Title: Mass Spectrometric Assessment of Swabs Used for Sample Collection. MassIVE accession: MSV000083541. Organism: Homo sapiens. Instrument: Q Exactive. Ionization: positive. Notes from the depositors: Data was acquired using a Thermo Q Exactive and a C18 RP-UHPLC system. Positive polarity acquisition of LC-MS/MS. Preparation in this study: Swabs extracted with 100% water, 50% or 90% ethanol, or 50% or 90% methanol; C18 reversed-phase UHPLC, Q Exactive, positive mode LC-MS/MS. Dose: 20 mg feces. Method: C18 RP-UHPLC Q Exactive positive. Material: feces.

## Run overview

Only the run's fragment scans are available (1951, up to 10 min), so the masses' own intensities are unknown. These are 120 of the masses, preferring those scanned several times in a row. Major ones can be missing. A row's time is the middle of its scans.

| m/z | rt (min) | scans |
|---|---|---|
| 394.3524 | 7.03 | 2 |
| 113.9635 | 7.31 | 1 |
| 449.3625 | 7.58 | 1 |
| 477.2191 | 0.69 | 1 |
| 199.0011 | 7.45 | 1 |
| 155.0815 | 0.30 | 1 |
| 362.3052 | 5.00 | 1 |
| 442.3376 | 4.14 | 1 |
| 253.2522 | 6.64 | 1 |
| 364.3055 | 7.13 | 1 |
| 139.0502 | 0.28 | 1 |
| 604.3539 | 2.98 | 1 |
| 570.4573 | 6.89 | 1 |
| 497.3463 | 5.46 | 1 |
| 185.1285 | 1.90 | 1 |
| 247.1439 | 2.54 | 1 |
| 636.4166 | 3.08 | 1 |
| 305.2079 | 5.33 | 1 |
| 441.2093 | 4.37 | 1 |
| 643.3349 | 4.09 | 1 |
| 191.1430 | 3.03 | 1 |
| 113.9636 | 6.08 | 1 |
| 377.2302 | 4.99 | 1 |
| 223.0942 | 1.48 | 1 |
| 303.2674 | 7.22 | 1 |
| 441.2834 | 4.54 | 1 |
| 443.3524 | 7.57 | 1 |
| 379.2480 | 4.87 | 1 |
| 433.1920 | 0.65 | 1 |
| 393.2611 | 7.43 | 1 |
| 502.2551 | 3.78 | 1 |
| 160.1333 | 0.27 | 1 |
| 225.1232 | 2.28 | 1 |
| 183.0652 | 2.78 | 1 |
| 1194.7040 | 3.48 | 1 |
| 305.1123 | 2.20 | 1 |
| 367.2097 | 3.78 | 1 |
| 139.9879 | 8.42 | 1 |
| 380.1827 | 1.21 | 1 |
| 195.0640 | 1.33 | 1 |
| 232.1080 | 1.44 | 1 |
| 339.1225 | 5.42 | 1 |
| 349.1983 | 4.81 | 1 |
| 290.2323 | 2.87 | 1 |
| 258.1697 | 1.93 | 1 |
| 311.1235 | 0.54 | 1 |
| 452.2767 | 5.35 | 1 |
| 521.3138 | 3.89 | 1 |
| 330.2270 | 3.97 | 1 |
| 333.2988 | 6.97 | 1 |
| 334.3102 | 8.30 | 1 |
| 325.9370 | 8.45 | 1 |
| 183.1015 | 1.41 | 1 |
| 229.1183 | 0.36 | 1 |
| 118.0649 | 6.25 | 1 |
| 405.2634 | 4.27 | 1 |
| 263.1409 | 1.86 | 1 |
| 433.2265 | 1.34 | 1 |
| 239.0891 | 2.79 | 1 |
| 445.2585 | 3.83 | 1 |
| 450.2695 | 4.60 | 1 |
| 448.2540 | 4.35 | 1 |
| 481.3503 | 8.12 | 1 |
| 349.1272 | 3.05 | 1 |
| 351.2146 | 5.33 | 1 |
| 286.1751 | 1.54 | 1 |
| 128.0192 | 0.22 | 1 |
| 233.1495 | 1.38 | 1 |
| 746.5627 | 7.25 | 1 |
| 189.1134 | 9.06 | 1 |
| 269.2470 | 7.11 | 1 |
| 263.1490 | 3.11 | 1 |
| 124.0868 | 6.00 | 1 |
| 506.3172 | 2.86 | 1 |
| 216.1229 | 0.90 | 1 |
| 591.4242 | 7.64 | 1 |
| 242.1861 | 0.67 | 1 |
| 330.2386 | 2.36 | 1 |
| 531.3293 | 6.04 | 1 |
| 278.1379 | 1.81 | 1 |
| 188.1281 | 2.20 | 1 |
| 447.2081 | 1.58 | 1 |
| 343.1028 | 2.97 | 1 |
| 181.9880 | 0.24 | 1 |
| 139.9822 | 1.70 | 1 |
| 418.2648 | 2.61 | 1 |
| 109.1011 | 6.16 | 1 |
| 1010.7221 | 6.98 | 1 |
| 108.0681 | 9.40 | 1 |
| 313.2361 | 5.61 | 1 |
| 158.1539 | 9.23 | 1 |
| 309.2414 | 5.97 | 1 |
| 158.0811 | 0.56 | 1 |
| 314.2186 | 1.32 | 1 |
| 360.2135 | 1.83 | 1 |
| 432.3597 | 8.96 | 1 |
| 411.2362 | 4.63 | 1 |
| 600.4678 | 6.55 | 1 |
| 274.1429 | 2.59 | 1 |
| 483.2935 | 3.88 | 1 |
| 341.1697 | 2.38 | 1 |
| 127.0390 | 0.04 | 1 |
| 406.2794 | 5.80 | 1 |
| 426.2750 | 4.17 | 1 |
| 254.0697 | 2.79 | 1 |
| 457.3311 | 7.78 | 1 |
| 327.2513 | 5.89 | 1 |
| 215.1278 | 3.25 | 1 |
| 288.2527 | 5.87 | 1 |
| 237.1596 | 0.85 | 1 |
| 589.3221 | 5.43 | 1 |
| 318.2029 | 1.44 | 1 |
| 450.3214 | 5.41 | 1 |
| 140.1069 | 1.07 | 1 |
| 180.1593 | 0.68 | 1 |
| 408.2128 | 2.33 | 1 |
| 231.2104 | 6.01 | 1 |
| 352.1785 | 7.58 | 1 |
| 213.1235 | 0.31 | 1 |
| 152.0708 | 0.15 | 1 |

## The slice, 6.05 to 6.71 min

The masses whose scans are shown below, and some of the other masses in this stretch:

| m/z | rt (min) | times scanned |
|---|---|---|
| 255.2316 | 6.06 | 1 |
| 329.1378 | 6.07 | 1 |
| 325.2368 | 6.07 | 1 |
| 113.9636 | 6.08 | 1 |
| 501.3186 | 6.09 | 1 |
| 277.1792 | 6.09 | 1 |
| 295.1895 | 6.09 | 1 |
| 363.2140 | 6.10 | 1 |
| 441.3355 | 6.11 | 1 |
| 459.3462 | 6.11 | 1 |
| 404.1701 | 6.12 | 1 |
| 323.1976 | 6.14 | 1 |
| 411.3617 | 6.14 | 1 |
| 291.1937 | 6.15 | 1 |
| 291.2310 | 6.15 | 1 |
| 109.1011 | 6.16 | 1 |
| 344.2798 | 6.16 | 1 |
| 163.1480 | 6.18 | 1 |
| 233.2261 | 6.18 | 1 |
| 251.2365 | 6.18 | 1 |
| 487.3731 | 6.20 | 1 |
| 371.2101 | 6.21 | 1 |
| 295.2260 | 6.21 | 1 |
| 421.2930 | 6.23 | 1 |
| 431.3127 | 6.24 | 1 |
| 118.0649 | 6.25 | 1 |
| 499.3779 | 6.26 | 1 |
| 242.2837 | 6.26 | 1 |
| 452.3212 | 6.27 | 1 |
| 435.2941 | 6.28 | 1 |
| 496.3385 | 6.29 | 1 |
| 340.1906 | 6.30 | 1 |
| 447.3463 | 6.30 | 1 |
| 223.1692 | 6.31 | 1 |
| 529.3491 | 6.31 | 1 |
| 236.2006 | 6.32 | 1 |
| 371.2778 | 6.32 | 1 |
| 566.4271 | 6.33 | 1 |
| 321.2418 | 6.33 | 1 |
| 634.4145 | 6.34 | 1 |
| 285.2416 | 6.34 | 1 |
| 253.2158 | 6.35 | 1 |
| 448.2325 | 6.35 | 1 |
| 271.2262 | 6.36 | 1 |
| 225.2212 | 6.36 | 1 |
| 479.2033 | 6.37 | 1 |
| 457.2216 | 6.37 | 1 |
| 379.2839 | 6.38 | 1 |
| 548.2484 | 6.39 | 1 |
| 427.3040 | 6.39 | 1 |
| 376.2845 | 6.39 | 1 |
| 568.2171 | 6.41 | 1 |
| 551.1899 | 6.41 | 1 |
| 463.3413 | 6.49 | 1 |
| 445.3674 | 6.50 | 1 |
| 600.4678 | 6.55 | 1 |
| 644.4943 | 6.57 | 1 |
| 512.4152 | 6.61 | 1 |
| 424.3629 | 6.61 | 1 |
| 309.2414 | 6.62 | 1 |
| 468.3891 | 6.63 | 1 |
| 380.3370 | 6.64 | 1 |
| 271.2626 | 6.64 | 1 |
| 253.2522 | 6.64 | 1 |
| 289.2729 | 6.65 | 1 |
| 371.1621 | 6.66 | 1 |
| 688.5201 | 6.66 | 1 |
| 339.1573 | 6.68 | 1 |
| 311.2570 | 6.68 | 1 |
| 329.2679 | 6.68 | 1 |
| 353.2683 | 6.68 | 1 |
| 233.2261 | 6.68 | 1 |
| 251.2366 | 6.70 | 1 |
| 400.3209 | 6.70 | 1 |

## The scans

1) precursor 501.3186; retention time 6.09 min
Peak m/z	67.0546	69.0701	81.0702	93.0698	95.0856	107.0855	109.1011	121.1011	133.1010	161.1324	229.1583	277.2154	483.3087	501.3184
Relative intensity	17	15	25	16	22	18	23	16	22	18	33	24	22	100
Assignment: Tentative composition C30H45O6+. This scan alone may not settle the call. Estimated probability 0.79.
Peaks:
501.3184 C30H45O6+ precursor
483.3087 C30H43O5+
277.2154 C18H29O2+
229.1583 C16H21O+
161.1324 C12H17+
133.1010 C10H13+
121.1011 C9H13+
109.1011 C8H13+
107.0855 C8H11+
95.0856 C7H11+
93.0698 C7H9+
81.0702 C6H9+
69.0701 C5H9+
67.0546 C5H7+

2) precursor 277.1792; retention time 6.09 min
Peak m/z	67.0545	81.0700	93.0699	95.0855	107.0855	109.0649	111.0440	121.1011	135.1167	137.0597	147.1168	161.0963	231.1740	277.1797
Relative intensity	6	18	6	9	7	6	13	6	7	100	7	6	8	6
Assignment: Ion formula C17H25O3+; adduct and structure open. Estimated probability 1.00.
Peaks:
277.1797 C17H25O3+ precursor
231.1740 C16H23O+
161.0963 C11H13O+
147.1168 C11H15+
137.0597 C8H9O2+
135.1167 C10H15+
121.1011 C9H13+
111.0440 C6H7O2+
109.0649 C7H9O+
107.0855 C8H11+
95.0855 C7H11+
93.0699 C7H9+
81.0700 C6H9+
67.0545 C5H7+

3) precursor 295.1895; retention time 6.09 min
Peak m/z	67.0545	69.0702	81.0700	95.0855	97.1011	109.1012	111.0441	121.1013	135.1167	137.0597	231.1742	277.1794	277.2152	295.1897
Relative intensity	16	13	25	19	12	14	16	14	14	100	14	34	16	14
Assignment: Ion formula C17H27O4+; adduct and structure open. Estimated probability 0.99.
Peaks:
295.1897 C17H27O4+ precursor
277.1794 C17H25O3+
231.1742 C16H23O+
137.0597 C8H9O2+
135.1167 C10H15+
121.1013 C9H13+
111.0441 C6H7O2+
109.1012 C8H13+
97.1011 C7H13+
95.0855 C7H11+
81.0700 C6H9+
69.0702 C5H9+
67.0545 C5H7+

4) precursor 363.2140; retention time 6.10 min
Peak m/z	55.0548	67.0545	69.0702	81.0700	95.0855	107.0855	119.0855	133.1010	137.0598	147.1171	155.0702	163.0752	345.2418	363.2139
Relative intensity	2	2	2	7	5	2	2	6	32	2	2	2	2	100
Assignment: Ion formula C19H32NaO5+; adduct and structure open. This ion alone may not settle the call. Estimated probability 0.93.
Peaks:
363.2139 C19H32NaO5+ precursor
163.0752 C10H11O2+
155.0702 C8H11O3+
147.1171 C11H15+
137.0598 C8H9O2+
133.1010 C10H13+
119.0855 C9H11+
107.0855 C8H11+
95.0855 C7H11+
81.0700 C6H9+
69.0702 C5H9+
67.0545 C5H7+
55.0548 C4H7+

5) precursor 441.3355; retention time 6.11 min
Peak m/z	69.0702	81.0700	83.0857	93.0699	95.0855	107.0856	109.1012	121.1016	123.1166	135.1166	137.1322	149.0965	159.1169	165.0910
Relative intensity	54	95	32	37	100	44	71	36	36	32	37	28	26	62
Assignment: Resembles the [M+H-H2O]+ spectrum of enoxolone (CC1(C(=O)O)CCC2(C)CCC3(C)C(=CC(=O)C4C5(C)CCC(O)C(C)(C)C5CCC43C)C2C1, m/z 453.3363); the precursor differs by -C. Ion formula C29H45O3+. The scaffold is a hypothesis.
Peaks:
159.1169 C12H15+
149.0965 C10H13O+
137.1322 C10H17+
135.1166 C10H15+
123.1166 C9H15+
121.1016 C9H13+
109.1012 C8H13+
107.0856 C8H11+
95.0855 C7H11+
93.0699 C7H9+
83.0857 C6H11+
81.0700 C6H9+
69.0702 C5H9+

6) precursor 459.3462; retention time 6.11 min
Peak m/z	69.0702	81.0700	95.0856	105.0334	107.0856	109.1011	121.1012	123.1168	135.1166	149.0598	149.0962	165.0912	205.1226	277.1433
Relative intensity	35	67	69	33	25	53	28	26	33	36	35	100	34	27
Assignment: Ion formula C29H47O4+; adduct and structure open. Estimated probability 0.99. Likely class: Prenol lipids.
Peaks:
277.1433 C16H21O4+
205.1226 C13H17O2+
165.0912 C10H13O2+
149.0962 C10H13O+
149.0598 C9H9O2+
135.1166 C10H15+
123.1168 C9H15+
121.1012 C9H13+
109.1011 C8H13+
107.0856 C8H11+
105.0334 C7H5O+
95.0856 C7H11+
81.0700 C6H9+
69.0702 C5H9+

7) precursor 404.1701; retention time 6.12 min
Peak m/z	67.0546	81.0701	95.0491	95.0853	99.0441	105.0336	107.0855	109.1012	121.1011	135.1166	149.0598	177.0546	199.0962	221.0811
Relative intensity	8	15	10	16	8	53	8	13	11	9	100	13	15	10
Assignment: Tentative composition C21H26NO7+. This ion alone may not settle the call. Estimated probability 0.52.
Peaks:
221.0811 C12H13O4+
199.0962 C10H15O4+
177.0546 C10H9O3+
149.0598 C9H9O2+
135.1166 C10H15+
121.1011 C9H13+
109.1012 C8H13+
107.0855 C8H11+
105.0336 C7H5O+
99.0441 C5H7O2+
95.0853 C7H11+
95.0491 C6H7O+
81.0701 C6H9+
67.0546 C5H7+

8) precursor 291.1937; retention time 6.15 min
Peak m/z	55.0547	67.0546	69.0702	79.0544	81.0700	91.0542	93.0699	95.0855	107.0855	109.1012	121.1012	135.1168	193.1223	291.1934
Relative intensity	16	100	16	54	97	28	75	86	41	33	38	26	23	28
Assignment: Ion formula C18H27O3+; adduct and structure open. Estimated probability 0.99.
Peaks:
291.1934 C18H27O3+ precursor
193.1223 C12H17O2+
135.1168 C10H15+
121.1012 C9H13+
109.1012 C8H13+
107.0855 C8H11+
95.0855 C7H11+
93.0699 C7H9+
91.0542 C7H7+
81.0700 C6H9+
79.0544 C6H7+
69.0702 C5H9+
67.0546 C5H7+
55.0547 C4H7+

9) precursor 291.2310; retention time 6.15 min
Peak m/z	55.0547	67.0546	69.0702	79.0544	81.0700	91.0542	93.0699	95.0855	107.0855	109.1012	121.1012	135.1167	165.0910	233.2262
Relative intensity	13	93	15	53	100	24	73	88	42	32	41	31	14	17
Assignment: Ion formula C19H31O2+; adduct and structure open. Estimated probability 1.00.
Peaks:
233.2262 C17H29+
165.0910 C10H13O2+
135.1167 C10H15+
121.1012 C9H13+
109.1012 C8H13+
107.0855 C8H11+
95.0855 C7H11+
93.0699 C7H9+
91.0542 C7H7+
81.0700 C6H9+
79.0544 C6H7+
69.0702 C5H9+
67.0546 C5H7+
55.0547 C4H7+

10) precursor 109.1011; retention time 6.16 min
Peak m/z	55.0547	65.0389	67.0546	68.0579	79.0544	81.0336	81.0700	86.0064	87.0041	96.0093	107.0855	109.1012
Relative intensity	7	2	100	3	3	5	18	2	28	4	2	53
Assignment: Ion formula C8H13+; adduct and structure open. Estimated probability 1.00.
Peaks:
109.1012 C8H13+ precursor
81.0700 C6H9+
67.0546 C5H7+
55.0547 C4H7+

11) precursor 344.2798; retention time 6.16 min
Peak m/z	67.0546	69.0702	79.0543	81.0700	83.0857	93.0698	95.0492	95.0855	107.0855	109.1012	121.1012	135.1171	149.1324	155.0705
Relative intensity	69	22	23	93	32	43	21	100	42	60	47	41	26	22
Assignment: Ion formula C19H38NO4+; adduct and structure open. Estimated probability 1.00.
Peaks:
155.0705 C8H11O3+
149.1324 C11H17+
135.1171 C10H15+
121.1012 C9H13+
109.1012 C8H13+
107.0855 C8H11+
95.0855 C7H11+
95.0492 C6H7O+
93.0698 C7H9+
83.0857 C6H11+
81.0700 C6H9+
79.0543 C6H7+
69.0702 C5H9+
67.0546 C5H7+

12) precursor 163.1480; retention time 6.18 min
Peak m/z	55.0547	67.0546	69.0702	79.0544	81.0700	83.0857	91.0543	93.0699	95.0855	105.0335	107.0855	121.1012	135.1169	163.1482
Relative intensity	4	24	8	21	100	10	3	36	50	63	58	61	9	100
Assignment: Ion formula C12H19+; adduct and structure open. Estimated probability 0.99.
Peaks:
163.1482 C12H19+ precursor
135.1169 C10H15+
121.1012 C9H13+
107.0855 C8H11+
95.0855 C7H11+
93.0699 C7H9+
83.0857 C6H11+
81.0700 C6H9+
79.0544 C6H7+
69.0702 C5H9+
67.0546 C5H7+
55.0547 C4H7+

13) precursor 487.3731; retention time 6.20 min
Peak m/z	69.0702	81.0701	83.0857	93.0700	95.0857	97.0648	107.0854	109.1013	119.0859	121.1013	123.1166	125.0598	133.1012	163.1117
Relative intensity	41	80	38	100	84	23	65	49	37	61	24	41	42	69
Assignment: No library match. Formula: undetermined. Low-mass fragments fit 133.1012 C10H13+, 123.1166 C9H15+, 121.1013 C9H13+, 119.0859 C9H11+, 109.1013 C8H13+, 107.0854 C8H11+, 95.0857 C7H11+, 93.0700 C7H9+, 83.0857 C6H11+, 81.0701 C6H9+, 69.0702 C5H9+.

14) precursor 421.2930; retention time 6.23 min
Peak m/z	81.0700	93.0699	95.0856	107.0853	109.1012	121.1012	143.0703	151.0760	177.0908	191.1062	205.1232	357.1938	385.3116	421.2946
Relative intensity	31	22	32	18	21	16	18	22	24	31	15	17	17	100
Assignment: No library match. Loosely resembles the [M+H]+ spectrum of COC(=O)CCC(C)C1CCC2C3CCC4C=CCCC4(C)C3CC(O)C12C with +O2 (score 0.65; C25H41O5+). Candidate ion formulas, none certain: C25H41O5+, score 0.23. Low-mass fragments fit 151.0760 C9H11O2+, 121.1012 C9H13+, 109.1012 C8H13+, 107.0853 C8H11+, 95.0856 C7H11+, 93.0699 C7H9+, 81.0700 C6H9+.

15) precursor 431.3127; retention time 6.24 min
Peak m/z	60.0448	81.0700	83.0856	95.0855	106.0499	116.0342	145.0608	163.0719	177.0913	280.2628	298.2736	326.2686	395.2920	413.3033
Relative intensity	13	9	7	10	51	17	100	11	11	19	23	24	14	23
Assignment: Ion C22H43N2O6+, likely [M+H]+ of C22H42N2O6; structure open. Estimated probability 0.98. Likely class: Carboxylic acids and derivatives.
Peaks:
413.3033 C22H41N2O5+
395.2920 C22H39N2O4+
326.2686 C19H36NO3+
298.2736 C18H36NO2+
280.2628 C18H34NO+
177.0913 C11H13O2+
163.0719 C5H11N2O4+
145.0608 C5H9N2O3+
116.0342 C4H6NO3+
106.0499 C3H8NO3+
95.0855 C7H11+
83.0856 C6H11+
81.0700 C6H9+
60.0448 C2H6NO+

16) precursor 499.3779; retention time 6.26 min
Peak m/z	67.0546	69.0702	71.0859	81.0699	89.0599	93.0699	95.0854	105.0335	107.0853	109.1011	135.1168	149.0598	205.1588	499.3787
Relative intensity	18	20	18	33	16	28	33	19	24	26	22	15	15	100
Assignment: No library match. Formula: undetermined. Low-mass fragments fit 135.1168 C10H15+, 109.1011 C8H13+, 107.0853 C8H11+, 95.0854 C7H11+, 93.0699 C7H9+, 89.0599 C4H9O2+, 81.0699 C6H9+, 71.0859 C5H11+, 69.0702 C5H9+, 67.0546 C5H7+. Possible markers: 89.0599 (polyethylene glycol unit).

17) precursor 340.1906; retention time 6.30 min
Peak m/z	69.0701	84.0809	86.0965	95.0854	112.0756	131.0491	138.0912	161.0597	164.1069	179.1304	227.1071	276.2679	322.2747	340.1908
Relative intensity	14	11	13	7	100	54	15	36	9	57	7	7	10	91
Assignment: Ion formula C21H26NO3+; adduct and structure open. Estimated probability 0.99. Likely class: Benzodioxoles.
Peaks:
340.1908 C21H26NO3+ precursor
227.1071 C15H15O2+
179.1304 C11H17NO+•
164.1069 C10H14NO+
161.0597 C10H9O2+
138.0912 C8H12NO+
131.0491 C9H7O+
112.0756 C6H10NO+
95.0854 C7H11+
86.0965 C5H12N+
84.0809 C5H10N+
69.0701 C5H9+

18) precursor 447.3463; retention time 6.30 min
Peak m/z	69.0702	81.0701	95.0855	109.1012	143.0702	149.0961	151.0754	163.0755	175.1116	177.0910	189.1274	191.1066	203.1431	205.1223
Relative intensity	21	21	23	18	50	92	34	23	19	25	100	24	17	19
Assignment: Ion formula C28H47O4+; adduct and structure open. Estimated probability 0.94.
Peaks:
205.1223 C13H17O2+
203.1431 C14H19O+
191.1066 C12H15O2+
189.1274 C13H17O+
177.0910 C11H13O2+
175.1116 C12H15O+
163.0755 C10H11O2+
151.0754 C9H11O2+
149.0961 C10H13O+
143.0702 C7H11O3+
109.1012 C8H13+
95.0855 C7H11+
81.0701 C6H9+
69.0702 C5H9+

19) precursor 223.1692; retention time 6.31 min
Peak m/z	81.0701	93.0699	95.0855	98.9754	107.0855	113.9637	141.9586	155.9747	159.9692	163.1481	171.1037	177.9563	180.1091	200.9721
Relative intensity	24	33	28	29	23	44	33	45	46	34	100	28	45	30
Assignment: Ion formula C14H23O2+; adduct and structure open. Some main peaks are unassigned, so the spectrum may be mixed.

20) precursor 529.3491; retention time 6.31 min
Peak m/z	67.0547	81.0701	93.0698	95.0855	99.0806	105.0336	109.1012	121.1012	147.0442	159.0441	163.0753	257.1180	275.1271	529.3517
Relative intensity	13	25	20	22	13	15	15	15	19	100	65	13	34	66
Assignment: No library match. Candidate ion formulas, none certain: C32H49O6+, score 0.14. Low-mass fragments fit 121.1012 C9H13+, 109.1012 C8H13+, 99.0806 C6H11O+, 95.0855 C7H11+, 93.0698 C7H9+, 81.0701 C6H9+, 67.0547 C5H7+.

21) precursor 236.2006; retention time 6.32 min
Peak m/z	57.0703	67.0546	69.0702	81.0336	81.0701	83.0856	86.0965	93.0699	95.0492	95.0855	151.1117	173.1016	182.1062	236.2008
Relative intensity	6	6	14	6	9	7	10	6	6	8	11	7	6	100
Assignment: Likely the lipid FA 10:2 amide of piperidine (C15H25NO, [M+H]+). Estimated probability 0.77.
Peaks:
236.2008 C15H26NO+ precursor
151.1117 C10H15O+
95.0855 C7H11+
95.0492 C6H7O+
93.0699 C7H9+
86.0965 C5H12N+
83.0856 C6H11+
81.0701 C6H9+
81.0336 C5H5O+
69.0702 C5H9+
67.0546 C5H7+
57.0703 C4H9+

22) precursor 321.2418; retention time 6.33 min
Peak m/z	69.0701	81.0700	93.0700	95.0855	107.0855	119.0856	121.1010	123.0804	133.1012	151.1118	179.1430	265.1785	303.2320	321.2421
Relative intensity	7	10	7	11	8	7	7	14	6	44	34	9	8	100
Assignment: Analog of FA 18:3;O; mass difference +26.0157, +C2H2. Formula C20H32O3, [M+H]+. Most simply C2H2 more (two carbons and a double bond), position undetermined. The link is tentative.
Peaks:
321.2421 C20H33O3+ precursor
303.2320 C20H31O2+
179.1430 C12H19O+
151.1118 C10H15O+
133.1012 C10H13+
123.0804 C8H11O+
121.1010 C9H13+
119.0856 C9H11+
107.0855 C8H11+
95.0855 C7H11+
93.0700 C7H9+
81.0700 C6H9+
69.0701 C5H9+

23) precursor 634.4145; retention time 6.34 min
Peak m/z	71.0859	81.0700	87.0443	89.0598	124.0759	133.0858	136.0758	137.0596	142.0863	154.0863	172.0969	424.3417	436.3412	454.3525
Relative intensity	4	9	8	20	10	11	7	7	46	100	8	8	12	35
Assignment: Ion formula C31H57N5NaO7+; adduct and structure open. This ion alone may not settle the call. Estimated probability 0.94.
Peaks:
172.0969 C8H14NO3+
154.0863 C8H12NO2+
142.0863 C7H12NO2+
137.0596 C8H9O2+
136.0758 C8H10NO+
124.0759 C7H10NO+
87.0443 C4H7O2+
81.0700 C6H9+

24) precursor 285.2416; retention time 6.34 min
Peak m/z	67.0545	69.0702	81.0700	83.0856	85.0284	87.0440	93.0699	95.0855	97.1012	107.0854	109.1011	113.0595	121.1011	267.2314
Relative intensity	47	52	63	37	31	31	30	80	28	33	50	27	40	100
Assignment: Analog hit: FA 18:2;O | [M+H]+ | delta -12.0000 | -C. Formula C17H32O3, [M+H]+. The scaffold is a hypothesis.
Peaks:
267.2314 C17H31O2+
121.1011 C9H13+
109.1011 C8H13+
107.0854 C8H11+
97.1012 C7H13+
95.0855 C7H11+
93.0699 C7H9+
83.0856 C6H11+
81.0700 C6H9+
69.0702 C5H9+
67.0545 C5H7+

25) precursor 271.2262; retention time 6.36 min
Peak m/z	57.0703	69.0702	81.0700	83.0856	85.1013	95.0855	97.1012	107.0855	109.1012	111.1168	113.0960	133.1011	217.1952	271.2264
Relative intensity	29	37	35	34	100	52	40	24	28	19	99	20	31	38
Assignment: Ion C16H31O3+, likely [M+H]+ of C16H30O3; structure open. Estimated probability 0.88.
Peaks:
271.2264 C16H31O3+ precursor
217.1952 C16H25+
133.1011 C10H13+
113.0960 C7H13O+
111.1168 C8H15+
109.1012 C8H13+
107.0855 C8H11+
97.1012 C7H13+
95.0855 C7H11+
85.1013 C6H13+
83.0856 C6H11+
81.0700 C6H9+
69.0702 C5H9+
57.0703 C4H9+

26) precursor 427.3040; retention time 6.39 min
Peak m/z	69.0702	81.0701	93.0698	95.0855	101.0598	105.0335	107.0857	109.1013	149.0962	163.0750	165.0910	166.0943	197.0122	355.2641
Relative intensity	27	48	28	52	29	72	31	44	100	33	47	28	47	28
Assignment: Tentative composition C24H43O6+. Estimated probability 0.60.
Peaks:
355.2641 C24H35O2+
165.0910 C10H13O2+
163.0750 C10H11O2+
149.0962 C10H13O+
109.1013 C8H13+
107.0857 C8H11+
105.0335 C7H5O+
101.0598 C5H9O2+
95.0855 C7H11+
93.0698 C7H9+
81.0701 C6H9+
69.0702 C5H9+

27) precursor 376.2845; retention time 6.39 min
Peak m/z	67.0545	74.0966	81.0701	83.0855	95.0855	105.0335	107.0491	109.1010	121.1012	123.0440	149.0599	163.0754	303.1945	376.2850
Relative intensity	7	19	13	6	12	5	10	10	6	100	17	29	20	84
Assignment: Ion C23H38NO3+, likely [M+H]+ of C23H37NO3; structure open. Estimated probability 0.89. Likely class: Phenols.
Ranked candidates for C23H37NO3 [M+H]+:
CC(C)CNC(=O)C=CCCCCCCCCCCc1ccc(O)c(O)c1 (in silico) 0.14
other 0.86
Peaks:
376.2850 C23H38NO3+ precursor
303.1945 C19H27O3+
163.0754 C10H11O2+
149.0599 C9H9O2+
123.0440 C7H7O2+
121.1012 C9H13+
109.1010 C8H13+
107.0491 C7H7O+
105.0335 C7H5O+
95.0855 C7H11+
83.0855 C6H11+
81.0701 C6H9+
74.0966 C4H12N+
67.0545 C5H7+

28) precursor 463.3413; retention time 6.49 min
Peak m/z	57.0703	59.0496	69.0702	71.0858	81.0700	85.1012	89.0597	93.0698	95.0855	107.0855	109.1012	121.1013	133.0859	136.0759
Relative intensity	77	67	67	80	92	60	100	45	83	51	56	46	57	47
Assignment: Tentative composition C28H47O5+. This scan alone may not settle the call. Estimated probability 0.70.
Peaks:
121.1013 C9H13+
109.1012 C8H13+
107.0855 C8H11+
95.0855 C7H11+
93.0698 C7H9+
85.1012 C6H13+
81.0700 C6H9+
71.0858 C5H11+
69.0702 C5H9+
59.0496 C3H7O+
57.0703 C4H9+

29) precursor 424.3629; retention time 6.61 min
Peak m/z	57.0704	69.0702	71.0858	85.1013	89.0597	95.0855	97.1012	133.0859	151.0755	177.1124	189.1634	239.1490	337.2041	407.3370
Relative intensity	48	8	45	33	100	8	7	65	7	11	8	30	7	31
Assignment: [M+NH4]+ of C22H46O6; a weak lead is Laureth-5, CCCCCCCCCCCCOCCOCCOCCOCCOCCO or something close to it. Estimated probability 0.68. Likely class: Organooxygen compounds.
Peaks:
407.3370 C22H47O6+
239.1490 C10H23O6+
189.1634 C14H21+
151.0755 C9H11O2+
97.1012 C7H13+
95.0855 C7H11+
85.1013 C6H13+
71.0858 C5H11+
69.0702 C5H9+
57.0704 C4H9+

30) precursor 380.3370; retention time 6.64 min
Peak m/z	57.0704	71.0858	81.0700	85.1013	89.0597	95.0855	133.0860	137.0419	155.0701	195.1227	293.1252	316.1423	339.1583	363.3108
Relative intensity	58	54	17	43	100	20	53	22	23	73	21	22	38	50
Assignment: [M+NH4]+ of C20H42O5; a weak lead is 3,6,9,12-Tetraoxatetracosan-1-ol, CCCCCCCCCCCCOCCOCCOCCOCCO or something close to it. Estimated probability 0.52. Likely class: Organooxygen compounds.
Peaks:
363.3108 C20H43O5+
195.1227 C8H19O5+
95.0855 C7H11+
85.1013 C6H13+
81.0700 C6H9+
71.0858 C5H11+
57.0704 C4H9+

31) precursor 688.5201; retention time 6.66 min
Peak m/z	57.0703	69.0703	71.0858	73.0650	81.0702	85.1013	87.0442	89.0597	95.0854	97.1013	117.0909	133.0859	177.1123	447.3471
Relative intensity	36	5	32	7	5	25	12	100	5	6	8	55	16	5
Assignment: [M+NH4]+ of C34H70O12; a weak lead is CCCCCCCCCCCCOCCOCCOCCOCCOCCOCCOCCOCCOCCOCCOCCO or something close to it. Estimated probability 0.56. Likely class: Organooxygen compounds.
Peaks:
177.1123 C8H17O4+
133.0859 C6H13O3+
117.0909 C6H13O2+
97.1013 C7H13+
95.0854 C7H11+
89.0597 C4H9O2+
87.0442 C4H7O2+
85.1013 C6H13+
81.0702 C6H9+
73.0650 C4H9O+
71.0858 C5H11+
69.0703 C5H9+
57.0703 C4H9+

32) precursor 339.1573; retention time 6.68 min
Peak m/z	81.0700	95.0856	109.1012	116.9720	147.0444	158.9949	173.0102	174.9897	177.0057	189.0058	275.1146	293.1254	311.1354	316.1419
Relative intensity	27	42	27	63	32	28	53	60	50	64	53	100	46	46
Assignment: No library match. Formula: undetermined. Low-mass fragments fit 109.1012 C8H13+, 95.0856 C7H11+, 81.0700 C6H9+.

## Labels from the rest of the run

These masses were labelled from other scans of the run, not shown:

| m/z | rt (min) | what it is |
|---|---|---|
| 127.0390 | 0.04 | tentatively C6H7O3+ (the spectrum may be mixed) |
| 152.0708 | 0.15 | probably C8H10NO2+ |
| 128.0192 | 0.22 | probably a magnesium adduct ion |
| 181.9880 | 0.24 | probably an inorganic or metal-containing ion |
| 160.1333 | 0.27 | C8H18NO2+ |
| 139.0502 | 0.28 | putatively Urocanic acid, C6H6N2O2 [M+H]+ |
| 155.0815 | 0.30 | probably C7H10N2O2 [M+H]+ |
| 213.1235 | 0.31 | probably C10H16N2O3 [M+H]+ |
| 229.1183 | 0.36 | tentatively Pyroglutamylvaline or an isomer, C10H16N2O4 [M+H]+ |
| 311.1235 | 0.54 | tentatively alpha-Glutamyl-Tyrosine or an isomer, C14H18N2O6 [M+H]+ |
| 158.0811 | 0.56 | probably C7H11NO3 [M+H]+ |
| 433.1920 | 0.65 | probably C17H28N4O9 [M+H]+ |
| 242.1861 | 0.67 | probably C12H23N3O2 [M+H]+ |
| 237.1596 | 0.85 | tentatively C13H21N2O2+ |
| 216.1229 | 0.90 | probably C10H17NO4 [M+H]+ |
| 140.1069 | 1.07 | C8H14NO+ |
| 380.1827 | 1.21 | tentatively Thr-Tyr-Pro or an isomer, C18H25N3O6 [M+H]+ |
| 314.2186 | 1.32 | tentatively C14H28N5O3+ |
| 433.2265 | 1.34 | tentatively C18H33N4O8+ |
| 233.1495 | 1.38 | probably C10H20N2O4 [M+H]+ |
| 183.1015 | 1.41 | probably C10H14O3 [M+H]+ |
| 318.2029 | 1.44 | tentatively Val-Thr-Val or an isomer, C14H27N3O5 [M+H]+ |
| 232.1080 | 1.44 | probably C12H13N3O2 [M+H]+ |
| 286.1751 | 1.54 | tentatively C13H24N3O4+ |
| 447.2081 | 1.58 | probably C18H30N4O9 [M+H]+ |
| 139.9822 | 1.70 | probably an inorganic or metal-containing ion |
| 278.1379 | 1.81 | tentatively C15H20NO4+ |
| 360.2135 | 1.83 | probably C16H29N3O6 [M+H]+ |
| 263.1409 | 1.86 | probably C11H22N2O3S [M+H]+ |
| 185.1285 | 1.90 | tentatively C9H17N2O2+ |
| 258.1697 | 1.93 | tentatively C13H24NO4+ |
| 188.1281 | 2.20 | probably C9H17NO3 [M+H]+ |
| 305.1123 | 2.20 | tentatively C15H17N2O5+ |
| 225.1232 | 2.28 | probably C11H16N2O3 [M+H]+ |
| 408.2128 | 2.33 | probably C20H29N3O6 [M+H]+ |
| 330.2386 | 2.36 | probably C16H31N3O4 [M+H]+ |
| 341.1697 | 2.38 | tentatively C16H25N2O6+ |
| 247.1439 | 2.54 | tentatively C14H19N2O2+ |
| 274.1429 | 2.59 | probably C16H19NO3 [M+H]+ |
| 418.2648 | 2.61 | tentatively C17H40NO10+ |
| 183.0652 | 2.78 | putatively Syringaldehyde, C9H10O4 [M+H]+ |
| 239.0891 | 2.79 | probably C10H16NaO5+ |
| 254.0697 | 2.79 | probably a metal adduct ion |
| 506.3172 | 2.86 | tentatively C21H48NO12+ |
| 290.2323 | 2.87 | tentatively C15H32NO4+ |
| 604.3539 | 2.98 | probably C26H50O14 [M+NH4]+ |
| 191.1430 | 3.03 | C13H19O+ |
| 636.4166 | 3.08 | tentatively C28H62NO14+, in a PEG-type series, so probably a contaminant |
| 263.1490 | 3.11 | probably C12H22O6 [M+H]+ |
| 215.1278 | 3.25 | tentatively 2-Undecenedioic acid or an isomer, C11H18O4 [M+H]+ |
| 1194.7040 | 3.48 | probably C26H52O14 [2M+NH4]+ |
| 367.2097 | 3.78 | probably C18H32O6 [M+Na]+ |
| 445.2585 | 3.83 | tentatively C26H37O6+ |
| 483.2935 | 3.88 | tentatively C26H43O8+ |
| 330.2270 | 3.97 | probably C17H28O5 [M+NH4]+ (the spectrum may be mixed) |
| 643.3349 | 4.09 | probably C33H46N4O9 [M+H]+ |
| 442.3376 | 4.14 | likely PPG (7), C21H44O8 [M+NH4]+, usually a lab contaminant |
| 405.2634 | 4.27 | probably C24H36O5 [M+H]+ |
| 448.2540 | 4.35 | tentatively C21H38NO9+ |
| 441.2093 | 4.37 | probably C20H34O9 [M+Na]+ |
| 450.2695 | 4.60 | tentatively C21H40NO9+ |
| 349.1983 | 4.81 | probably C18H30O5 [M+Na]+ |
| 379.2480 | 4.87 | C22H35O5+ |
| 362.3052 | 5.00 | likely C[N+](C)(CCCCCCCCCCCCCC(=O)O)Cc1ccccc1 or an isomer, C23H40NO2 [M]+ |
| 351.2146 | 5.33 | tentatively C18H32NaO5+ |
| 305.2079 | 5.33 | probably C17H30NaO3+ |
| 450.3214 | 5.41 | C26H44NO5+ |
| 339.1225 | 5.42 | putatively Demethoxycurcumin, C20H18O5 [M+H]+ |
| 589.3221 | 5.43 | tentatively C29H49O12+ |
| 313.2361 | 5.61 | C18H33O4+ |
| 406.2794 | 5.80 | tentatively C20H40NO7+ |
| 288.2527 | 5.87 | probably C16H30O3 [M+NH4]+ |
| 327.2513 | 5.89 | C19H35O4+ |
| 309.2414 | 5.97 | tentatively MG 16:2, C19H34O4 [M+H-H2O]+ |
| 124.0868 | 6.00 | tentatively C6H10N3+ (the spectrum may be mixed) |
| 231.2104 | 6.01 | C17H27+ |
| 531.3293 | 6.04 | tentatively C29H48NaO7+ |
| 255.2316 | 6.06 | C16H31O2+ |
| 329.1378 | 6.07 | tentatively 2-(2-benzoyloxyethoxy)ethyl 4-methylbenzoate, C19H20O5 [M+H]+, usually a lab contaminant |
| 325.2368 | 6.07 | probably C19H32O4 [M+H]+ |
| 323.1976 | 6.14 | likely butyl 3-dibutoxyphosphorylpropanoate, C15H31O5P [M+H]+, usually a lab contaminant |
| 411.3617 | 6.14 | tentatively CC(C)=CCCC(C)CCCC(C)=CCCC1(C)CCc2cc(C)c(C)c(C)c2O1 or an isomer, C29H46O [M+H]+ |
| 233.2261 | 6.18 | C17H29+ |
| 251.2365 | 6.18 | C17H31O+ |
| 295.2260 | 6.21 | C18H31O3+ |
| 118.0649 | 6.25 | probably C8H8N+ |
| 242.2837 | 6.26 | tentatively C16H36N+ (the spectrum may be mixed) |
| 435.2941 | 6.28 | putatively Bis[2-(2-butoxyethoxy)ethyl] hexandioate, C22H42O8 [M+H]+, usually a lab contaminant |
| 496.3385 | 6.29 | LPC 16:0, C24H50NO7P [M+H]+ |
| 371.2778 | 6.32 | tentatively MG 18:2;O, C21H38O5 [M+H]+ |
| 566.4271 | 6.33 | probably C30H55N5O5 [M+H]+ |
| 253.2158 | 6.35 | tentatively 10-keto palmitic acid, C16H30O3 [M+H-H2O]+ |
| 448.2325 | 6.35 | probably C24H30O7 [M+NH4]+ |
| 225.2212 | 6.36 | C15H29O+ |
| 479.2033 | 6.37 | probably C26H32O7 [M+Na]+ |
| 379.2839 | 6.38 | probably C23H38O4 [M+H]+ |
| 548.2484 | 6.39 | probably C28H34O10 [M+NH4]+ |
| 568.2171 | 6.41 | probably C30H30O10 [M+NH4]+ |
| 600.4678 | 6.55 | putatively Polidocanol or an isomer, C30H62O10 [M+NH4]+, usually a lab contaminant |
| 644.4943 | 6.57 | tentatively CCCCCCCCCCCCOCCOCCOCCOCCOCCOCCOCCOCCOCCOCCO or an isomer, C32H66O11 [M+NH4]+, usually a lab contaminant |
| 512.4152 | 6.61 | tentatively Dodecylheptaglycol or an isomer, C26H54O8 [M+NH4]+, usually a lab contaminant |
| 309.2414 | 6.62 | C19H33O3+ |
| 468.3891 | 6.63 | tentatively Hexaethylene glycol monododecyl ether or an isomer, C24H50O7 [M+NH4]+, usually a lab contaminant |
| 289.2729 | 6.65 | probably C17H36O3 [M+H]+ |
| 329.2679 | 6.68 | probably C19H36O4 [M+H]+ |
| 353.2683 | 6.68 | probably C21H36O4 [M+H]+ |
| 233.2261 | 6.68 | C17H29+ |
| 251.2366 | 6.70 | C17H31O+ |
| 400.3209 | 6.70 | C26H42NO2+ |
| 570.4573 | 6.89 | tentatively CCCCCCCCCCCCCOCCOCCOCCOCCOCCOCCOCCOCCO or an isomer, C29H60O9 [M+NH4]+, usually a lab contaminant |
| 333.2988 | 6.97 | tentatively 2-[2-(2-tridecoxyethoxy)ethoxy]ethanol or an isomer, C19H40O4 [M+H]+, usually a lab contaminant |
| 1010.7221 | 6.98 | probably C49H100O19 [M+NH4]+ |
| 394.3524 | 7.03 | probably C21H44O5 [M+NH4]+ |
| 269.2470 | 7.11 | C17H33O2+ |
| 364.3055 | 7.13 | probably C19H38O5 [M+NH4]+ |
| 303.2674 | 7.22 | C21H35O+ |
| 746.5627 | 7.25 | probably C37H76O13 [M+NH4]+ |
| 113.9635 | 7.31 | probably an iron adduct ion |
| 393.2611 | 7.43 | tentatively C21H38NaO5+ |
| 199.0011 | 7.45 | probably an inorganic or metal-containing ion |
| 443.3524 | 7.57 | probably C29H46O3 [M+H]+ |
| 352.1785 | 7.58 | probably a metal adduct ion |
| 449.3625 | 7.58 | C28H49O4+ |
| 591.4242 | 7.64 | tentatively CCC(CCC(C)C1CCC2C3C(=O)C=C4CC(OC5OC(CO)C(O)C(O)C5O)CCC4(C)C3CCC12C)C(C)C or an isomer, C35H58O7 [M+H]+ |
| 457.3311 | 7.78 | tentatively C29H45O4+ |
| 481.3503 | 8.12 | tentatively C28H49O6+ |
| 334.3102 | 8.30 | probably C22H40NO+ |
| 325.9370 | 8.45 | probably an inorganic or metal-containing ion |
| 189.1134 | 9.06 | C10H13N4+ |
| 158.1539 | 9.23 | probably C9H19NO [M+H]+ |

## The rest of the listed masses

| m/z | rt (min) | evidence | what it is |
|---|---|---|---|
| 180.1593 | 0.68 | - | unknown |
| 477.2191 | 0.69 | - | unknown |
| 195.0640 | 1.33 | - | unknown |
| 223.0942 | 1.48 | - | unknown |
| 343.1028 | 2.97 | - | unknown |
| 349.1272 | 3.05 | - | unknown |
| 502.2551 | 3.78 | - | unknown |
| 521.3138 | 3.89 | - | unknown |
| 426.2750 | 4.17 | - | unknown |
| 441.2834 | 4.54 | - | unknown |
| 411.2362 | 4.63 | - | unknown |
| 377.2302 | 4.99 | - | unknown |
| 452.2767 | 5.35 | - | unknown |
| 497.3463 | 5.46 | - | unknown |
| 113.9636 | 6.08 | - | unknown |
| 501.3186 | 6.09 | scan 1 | tentatively C30H45O6+ |
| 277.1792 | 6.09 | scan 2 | C17H25O3+ |
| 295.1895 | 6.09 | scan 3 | C17H27O4+ |
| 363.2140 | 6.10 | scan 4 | probably C19H32NaO5+ |
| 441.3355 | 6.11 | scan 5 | C29H45O3+ |
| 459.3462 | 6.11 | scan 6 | C29H47O4+ |
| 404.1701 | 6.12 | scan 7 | tentatively C21H26NO7+ |
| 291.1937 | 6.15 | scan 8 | C18H27O3+ |
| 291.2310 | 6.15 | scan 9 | C19H31O2+ |
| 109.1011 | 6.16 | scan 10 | C8H13+ |
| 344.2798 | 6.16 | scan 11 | C19H38NO4+ |
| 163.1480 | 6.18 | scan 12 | C12H19+ |
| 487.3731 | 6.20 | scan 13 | unknown |
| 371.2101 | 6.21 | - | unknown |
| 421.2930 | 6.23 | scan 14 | unknown |
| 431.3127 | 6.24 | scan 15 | probably C22H42N2O6 [M+H]+ |
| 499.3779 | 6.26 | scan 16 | unknown |
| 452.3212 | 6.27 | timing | probably [M+NH4]+ of the molecule that gives 435.2941 (putatively Bis[2-(2-butoxyethoxy)ethyl] hexandioate), usually a lab contaminant |
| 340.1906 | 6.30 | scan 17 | C21H26NO3+ |
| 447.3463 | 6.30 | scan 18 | C28H47O4+ |
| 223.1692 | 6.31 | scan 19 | probably C14H23O2+ (the spectrum may be mixed) |
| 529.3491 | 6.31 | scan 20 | unknown |
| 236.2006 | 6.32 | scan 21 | likely FA 10:2 amide of piperidine, C15H25NO [M+H]+ |
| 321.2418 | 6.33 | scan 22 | probably C20H32O3 [M+H]+ |
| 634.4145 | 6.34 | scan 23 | probably C31H57N5NaO7+ |
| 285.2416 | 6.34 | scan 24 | probably C17H32O3 [M+H]+ |
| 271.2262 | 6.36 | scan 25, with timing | probably [M+H]+ of the molecule that gives 253.2158 (tentatively 10-keto palmitic acid) |
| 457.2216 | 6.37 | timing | probably [M+H]+ of the molecule that gives 479.2033 (C26H32O7) |
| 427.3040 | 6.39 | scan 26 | tentatively C24H43O6+ |
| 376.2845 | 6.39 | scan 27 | probably C23H37NO3 [M+H]+ |
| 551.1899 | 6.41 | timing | probably [M+H]+ of the molecule that gives 568.2171 (C30H30O10) |
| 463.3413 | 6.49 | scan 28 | tentatively C28H47O5+ |
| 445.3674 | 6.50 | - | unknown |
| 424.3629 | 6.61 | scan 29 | tentatively Laureth-5 or an isomer, C22H46O6 [M+NH4]+, usually a lab contaminant |
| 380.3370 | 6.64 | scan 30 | tentatively 3,6,9,12-Tetraoxatetracosan-1-ol or an isomer, C20H42O5 [M+NH4]+, usually a lab contaminant |
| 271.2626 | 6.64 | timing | probably [M+H-H2O]+ of the molecule that gives 289.2729 (C17H36O3) |
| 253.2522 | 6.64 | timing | probably [M+H-2H2O]+ of the molecule that gives 289.2729 (C17H36O3) |
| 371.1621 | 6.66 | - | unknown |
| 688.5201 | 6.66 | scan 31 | tentatively CCCCCCCCCCCCOCCOCCOCCOCCOCCOCCOCCOCCOCCOCCOCCO or an isomer, C34H70O12 [M+NH4]+, usually a lab contaminant |
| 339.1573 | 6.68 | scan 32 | unknown |
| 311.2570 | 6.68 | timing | probably [M+H-H2O]+ of the molecule that gives 329.2679 (C19H36O4) |
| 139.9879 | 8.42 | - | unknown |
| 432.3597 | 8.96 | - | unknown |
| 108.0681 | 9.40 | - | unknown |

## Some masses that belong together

- At 6.28 min, 2 masses probably come from one molecule, putatively Bis[2-(2-butoxyethoxy)ethyl] hexandioate (C22H42O8), usually a lab contaminant: 435.2941 [M+H]+ and 452.3212 [M+NH4]+.
- At 6.35 min, 2 masses probably come from one molecule, tentatively 10-keto palmitic acid (C16H30O3): 253.2158 [M+H-H2O]+ and 271.2262 [M+H]+.
- At 6.37 min, 2 masses probably come from one molecule, C26H32O7: 479.2033 [M+Na]+ and 457.2216 [M+H]+.
- At 6.41 min, 2 masses probably come from one molecule, C30H30O10: 568.2171 [M+NH4]+ and 551.1899 [M+H]+.
- At 6.65 min, 3 masses probably come from one molecule, C17H36O3: 289.2729 [M+H]+, 271.2626 [M+H-H2O]+ and 253.2522 [M+H-2H2O]+.
- At 6.68 min, 2 masses probably come from one molecule, C19H36O4: 329.2679 [M+H]+ and 311.2570 [M+H-H2O]+.